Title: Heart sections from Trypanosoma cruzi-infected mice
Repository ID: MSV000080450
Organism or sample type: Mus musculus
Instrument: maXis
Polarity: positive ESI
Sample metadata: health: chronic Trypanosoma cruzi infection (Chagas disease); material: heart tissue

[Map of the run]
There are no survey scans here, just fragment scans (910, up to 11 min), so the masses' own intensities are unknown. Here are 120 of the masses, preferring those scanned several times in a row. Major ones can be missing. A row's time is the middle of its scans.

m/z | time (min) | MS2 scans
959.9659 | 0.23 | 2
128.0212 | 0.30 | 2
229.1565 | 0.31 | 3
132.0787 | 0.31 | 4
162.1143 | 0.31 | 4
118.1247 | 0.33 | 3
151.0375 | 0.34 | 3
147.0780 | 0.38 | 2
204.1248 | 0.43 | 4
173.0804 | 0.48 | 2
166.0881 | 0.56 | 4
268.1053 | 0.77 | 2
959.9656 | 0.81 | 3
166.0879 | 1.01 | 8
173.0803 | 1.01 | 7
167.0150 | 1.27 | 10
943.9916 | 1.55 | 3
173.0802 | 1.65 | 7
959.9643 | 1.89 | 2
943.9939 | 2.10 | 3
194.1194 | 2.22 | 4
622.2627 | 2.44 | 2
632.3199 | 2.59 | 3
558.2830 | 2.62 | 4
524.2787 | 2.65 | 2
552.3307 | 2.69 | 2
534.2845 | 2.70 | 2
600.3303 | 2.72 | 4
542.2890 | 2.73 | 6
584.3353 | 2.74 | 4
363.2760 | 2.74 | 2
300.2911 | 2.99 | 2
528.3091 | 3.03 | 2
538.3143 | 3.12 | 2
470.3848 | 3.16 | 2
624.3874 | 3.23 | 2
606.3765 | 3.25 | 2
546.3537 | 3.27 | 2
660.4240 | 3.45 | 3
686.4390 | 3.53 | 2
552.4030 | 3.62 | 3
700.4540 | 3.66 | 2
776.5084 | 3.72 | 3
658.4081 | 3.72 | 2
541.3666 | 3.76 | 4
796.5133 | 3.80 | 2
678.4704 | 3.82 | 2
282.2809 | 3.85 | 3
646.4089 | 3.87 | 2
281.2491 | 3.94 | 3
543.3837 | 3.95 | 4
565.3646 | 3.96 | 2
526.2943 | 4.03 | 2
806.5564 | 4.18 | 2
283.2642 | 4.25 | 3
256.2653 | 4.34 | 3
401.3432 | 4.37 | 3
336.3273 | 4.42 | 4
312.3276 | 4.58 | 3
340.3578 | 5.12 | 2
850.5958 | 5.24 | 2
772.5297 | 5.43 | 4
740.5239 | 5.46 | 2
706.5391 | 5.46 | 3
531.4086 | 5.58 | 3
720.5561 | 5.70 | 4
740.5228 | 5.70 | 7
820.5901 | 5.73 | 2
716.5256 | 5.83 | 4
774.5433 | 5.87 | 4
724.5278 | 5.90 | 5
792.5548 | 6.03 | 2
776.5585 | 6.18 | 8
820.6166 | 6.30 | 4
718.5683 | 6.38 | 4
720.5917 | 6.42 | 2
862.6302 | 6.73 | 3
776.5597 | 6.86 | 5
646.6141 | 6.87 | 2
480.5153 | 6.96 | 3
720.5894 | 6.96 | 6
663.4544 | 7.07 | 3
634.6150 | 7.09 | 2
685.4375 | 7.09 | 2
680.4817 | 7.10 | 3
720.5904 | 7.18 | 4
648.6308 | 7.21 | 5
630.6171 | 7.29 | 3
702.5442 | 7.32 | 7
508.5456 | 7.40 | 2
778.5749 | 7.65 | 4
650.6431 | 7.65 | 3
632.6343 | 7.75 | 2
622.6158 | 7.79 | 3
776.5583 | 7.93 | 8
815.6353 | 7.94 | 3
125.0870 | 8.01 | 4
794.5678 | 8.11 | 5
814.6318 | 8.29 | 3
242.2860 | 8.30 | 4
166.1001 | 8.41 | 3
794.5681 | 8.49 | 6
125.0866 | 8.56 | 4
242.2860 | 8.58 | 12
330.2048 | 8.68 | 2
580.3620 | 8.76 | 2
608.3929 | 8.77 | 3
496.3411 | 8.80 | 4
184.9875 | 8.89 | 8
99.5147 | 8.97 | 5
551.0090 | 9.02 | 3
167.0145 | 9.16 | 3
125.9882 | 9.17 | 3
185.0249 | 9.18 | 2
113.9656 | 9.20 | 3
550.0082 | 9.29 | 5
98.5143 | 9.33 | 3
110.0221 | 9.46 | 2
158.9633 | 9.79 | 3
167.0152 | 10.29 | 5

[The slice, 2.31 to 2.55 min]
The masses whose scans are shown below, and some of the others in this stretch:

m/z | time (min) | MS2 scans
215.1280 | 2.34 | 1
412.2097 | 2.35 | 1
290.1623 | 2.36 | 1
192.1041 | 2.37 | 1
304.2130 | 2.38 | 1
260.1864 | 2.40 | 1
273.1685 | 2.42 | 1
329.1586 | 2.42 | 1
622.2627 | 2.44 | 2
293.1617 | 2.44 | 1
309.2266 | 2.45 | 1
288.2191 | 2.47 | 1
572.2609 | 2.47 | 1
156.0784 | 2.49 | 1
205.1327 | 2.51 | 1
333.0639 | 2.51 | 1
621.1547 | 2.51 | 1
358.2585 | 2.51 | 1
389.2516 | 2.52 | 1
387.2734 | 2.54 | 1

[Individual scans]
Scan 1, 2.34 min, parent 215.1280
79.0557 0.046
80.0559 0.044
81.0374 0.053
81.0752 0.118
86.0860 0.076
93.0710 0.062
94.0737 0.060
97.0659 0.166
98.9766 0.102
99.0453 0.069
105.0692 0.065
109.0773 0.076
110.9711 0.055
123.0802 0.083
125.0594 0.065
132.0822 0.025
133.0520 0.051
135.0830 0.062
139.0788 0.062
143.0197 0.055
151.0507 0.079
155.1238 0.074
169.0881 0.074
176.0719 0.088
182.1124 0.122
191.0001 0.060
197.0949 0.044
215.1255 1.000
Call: Losses from the precursor: C5H7NO3 to 86.0860. Formula: undetermined. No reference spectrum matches.

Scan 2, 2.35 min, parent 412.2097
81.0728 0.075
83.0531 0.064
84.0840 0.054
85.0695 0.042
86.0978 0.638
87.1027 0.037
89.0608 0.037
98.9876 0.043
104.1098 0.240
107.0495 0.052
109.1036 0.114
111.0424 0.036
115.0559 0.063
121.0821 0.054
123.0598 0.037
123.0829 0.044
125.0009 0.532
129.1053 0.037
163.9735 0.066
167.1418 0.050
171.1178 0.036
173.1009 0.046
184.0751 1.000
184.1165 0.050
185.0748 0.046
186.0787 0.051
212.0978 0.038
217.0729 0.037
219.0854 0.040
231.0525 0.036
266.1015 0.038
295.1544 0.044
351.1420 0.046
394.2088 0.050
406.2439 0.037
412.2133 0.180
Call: Likely formula C17H34NO8P ([M+H]+, ion C17H35NO8P+). This scan alone may not settle the call.
Peaks: m/z 107.0495 C7H7O+ | m/z 163.9735 C3H3NO5P+ | m/z 295.1544 C16H23O5+ | m/z 412.2133 C17H35NO8P+ precursor

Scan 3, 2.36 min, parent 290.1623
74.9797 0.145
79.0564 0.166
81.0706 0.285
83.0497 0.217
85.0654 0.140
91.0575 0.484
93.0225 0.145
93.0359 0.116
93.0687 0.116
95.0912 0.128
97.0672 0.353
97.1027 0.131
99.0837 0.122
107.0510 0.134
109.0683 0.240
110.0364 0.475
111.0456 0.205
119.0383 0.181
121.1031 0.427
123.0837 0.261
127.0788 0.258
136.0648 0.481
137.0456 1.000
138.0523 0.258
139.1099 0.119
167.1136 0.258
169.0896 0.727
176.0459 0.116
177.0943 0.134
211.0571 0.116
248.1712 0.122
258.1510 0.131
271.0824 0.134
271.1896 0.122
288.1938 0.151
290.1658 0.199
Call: Small ions: 85.0654 C5H9O+, 83.0497 C5H7O+, 81.0706 C6H9+. Formula: undetermined. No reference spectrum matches.

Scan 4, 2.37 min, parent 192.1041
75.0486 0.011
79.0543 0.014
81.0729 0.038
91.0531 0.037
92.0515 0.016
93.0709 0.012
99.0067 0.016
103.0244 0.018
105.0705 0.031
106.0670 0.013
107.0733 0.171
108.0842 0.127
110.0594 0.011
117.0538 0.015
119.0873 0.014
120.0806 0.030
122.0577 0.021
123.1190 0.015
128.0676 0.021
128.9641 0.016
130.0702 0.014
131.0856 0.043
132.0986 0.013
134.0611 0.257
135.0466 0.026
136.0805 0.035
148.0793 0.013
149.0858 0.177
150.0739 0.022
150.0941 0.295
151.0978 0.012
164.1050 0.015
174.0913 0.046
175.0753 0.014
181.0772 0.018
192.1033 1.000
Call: Losses from the precursor: C2H2O to 150.0941. Small ions: 105.0705 C8H9+. Formula: undetermined. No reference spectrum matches.

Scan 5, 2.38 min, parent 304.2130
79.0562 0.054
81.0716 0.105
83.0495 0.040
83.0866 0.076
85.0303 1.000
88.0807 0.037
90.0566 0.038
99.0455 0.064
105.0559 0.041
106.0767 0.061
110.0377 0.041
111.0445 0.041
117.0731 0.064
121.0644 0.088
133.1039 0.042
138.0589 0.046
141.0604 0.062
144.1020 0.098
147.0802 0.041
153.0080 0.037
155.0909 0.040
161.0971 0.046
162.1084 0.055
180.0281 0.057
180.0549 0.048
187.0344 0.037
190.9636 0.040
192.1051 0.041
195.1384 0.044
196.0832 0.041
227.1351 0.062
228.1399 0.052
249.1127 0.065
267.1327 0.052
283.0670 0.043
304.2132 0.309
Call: Best ion formula, uncertain: C15H30NO5+. Much of the strong signal is not assigned to this ion.

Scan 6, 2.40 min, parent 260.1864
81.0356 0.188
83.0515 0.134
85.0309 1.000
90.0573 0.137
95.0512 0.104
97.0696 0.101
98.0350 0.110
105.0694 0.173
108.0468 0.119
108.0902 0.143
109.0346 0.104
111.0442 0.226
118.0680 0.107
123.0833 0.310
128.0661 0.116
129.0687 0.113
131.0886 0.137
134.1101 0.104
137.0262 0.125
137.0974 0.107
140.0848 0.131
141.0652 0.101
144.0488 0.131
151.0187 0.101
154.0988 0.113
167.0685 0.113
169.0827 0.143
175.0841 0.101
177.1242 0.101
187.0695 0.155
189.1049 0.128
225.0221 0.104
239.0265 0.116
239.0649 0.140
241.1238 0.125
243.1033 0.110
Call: Best ion formula, uncertain: C13H26NO4+. This scan alone may not settle the call. Much of the strong signal is not assigned to this ion.

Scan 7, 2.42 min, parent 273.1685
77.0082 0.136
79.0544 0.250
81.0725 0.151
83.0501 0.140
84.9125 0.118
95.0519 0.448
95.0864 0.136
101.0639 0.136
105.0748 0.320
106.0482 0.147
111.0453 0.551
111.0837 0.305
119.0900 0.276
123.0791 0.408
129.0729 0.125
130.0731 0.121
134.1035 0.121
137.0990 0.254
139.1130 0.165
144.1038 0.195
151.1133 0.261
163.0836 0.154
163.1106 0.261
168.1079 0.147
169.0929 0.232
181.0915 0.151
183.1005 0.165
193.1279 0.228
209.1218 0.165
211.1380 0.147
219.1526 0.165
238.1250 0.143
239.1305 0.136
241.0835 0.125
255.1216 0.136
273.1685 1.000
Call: Small ions: 95.0864 C7H11+, 79.0544 C6H7+. Formula: undetermined. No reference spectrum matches.

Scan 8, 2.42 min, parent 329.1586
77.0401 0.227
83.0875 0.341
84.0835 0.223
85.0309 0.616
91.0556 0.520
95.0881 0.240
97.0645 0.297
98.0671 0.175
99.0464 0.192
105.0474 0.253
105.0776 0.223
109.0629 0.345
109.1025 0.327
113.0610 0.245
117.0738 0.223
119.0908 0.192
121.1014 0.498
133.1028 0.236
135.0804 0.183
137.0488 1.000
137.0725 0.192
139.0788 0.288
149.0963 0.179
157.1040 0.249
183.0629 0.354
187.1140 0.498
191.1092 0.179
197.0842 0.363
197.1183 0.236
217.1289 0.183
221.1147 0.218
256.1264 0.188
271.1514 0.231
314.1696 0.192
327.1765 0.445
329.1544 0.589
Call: Losses from the precursor: C6H12O6 to 149.0963. Small ions: 149.0963 C10H13O+, 121.1014 C9H13+. Formula: undetermined. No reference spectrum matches.

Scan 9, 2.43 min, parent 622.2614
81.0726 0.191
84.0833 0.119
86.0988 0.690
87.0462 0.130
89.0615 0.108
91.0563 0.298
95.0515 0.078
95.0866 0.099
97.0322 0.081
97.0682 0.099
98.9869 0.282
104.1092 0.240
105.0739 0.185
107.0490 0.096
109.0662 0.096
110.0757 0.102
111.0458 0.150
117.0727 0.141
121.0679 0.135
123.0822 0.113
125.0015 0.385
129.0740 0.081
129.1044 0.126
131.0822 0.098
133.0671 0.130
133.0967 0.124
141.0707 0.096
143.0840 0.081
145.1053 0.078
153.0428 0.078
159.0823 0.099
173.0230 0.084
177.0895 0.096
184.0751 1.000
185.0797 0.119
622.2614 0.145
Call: Small ions: 141.0707 C11H9+, 133.0967 C5H13N2O2+. Formula: undetermined. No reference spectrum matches.

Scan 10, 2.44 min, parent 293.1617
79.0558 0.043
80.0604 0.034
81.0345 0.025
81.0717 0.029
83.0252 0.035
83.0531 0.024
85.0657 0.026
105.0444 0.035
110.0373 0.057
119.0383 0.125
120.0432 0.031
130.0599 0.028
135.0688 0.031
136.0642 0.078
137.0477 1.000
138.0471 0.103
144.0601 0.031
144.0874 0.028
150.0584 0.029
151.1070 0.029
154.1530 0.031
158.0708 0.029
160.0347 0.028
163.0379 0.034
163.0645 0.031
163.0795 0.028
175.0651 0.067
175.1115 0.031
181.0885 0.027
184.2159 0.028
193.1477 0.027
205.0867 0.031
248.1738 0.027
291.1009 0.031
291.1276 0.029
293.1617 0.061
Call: Ranked ion formulas (unconfirmed): C14H21N4O3+ 0.10. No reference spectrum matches.

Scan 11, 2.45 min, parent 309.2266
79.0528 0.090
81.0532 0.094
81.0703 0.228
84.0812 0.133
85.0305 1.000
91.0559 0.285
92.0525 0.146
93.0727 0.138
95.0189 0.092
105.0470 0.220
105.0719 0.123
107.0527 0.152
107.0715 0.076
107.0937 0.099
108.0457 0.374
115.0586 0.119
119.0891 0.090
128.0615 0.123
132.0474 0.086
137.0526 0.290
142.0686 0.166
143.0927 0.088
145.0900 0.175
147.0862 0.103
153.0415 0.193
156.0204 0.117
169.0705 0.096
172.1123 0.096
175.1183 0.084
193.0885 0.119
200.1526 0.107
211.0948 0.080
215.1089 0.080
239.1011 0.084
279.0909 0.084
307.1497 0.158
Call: Small ions: 143.0927 C5H11N4O+, 84.0812 C5H10N+, 81.0703 C6H9+. Formula: undetermined. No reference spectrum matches.

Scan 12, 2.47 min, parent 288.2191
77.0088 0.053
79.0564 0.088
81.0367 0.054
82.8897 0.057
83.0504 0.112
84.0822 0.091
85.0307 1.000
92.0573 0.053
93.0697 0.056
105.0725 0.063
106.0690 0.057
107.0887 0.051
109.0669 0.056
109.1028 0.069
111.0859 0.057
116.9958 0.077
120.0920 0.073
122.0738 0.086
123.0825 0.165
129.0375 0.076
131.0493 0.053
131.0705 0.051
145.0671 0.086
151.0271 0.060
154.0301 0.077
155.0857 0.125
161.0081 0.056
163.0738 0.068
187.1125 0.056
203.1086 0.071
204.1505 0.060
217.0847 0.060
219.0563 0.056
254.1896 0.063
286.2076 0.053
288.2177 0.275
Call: Best ion formula, uncertain: C15H30NO4+. This scan alone may not settle the call. Much of the strong signal is not assigned to this ion.

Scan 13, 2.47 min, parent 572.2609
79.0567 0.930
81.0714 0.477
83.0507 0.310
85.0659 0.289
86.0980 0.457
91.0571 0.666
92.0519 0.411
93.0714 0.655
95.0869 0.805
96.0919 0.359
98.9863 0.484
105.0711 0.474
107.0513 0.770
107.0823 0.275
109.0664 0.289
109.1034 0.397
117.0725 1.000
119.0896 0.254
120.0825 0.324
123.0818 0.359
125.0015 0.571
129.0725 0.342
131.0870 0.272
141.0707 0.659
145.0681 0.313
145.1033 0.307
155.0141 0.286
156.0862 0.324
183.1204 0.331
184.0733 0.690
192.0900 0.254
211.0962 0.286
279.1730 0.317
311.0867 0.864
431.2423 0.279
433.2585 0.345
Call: Losses from the precursor: C2H8NO4P to 431.2423. Small ions: 141.0707 C11H9+. Formula: undetermined. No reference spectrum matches.

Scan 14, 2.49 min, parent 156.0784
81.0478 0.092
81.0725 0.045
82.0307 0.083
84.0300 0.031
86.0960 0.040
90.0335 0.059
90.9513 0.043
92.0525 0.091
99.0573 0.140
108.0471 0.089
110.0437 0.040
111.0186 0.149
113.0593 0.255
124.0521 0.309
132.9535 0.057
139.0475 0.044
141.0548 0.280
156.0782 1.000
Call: Likely formula C6H9N3O2 ([M+H]+, ion C6H10N3O2+).

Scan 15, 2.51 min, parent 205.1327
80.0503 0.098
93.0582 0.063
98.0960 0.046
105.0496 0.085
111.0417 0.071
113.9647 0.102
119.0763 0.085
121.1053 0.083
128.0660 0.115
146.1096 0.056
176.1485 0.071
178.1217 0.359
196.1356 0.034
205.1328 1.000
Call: Best ion formula, uncertain: C12H17N2O+. This scan alone may not settle the call.

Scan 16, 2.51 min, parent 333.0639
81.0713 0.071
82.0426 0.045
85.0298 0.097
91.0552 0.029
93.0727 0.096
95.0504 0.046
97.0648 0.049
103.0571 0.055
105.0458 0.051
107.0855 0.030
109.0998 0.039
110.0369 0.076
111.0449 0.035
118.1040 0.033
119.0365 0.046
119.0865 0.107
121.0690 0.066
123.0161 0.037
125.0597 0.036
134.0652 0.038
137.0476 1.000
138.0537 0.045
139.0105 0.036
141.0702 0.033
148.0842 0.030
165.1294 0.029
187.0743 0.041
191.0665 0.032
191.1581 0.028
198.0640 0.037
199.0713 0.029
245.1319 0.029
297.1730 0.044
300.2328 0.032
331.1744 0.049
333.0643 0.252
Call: [M+Na]+ of C12H14N4O4S; a weak lead is Sulfadimethoxine, COc1cc(NS(=O)(=O)c2ccc(N)cc2)nc(OC)n1 or something close to it. This ion alone may not settle the call.
Peaks: m/z 97.0648 C6H9O+ | m/z 103.0571 C5H11S+ | m/z 105.0458 C6H5N2+ | m/z 119.0865 C9H11+ | m/z 137.0476 C7H7NO2+• | m/z 333.0643 C12H14N4NaO4S+ precursor

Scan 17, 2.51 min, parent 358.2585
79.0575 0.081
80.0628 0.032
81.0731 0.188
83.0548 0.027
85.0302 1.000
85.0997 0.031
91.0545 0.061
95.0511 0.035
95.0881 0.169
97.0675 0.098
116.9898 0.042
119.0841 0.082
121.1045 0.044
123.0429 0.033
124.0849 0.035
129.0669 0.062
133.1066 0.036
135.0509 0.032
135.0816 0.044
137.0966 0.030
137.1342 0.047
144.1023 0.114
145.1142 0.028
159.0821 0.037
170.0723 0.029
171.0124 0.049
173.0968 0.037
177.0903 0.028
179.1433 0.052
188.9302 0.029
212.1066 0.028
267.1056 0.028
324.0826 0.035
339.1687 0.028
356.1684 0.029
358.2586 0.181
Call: Best ion formula, uncertain: C19H36NO5+. Much of the strong signal is not assigned to this ion.

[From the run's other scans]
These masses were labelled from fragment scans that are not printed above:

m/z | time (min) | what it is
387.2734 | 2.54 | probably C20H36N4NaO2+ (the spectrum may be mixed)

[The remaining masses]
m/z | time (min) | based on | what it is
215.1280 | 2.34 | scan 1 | unknown
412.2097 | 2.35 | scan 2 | probably C17H34NO8P [M+H]+
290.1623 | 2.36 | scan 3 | unknown
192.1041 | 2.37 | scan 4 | unknown
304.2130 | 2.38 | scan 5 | tentatively C15H30NO5+ (the spectrum may be mixed)
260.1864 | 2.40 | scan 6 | tentatively C13H26NO4+ (the spectrum may be mixed)
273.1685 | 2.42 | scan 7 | unknown
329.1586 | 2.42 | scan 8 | unknown
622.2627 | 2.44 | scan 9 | unknown
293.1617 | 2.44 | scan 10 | unknown
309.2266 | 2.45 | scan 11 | unknown
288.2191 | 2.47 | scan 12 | tentatively C15H30NO4+ (the spectrum may be mixed)
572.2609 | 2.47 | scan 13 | unknown
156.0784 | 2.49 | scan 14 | probably C6H9N3O2 [M+H]+
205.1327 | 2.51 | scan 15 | tentatively C12H17N2O+
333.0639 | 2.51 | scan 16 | tentatively Sulfadimethoxine or an isomer, C12H14N4O4S [M+Na]+, often an added standard
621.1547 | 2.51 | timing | probably [2M+H]+ of the molecule that gives 333.0639 (tentatively Sulfadimethoxine or an isomer), often an added standard
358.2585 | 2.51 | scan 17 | tentatively C19H36NO5+ (the spectrum may be mixed)
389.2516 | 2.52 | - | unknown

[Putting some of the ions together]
- At 2.51 min, 2 masses probably come from one molecule, tentatively Sulfadimethoxine or an isomer (C12H14N4O4S), often an added standard: 333.0639 [M+Na]+ and 621.1547 [2M+H]+.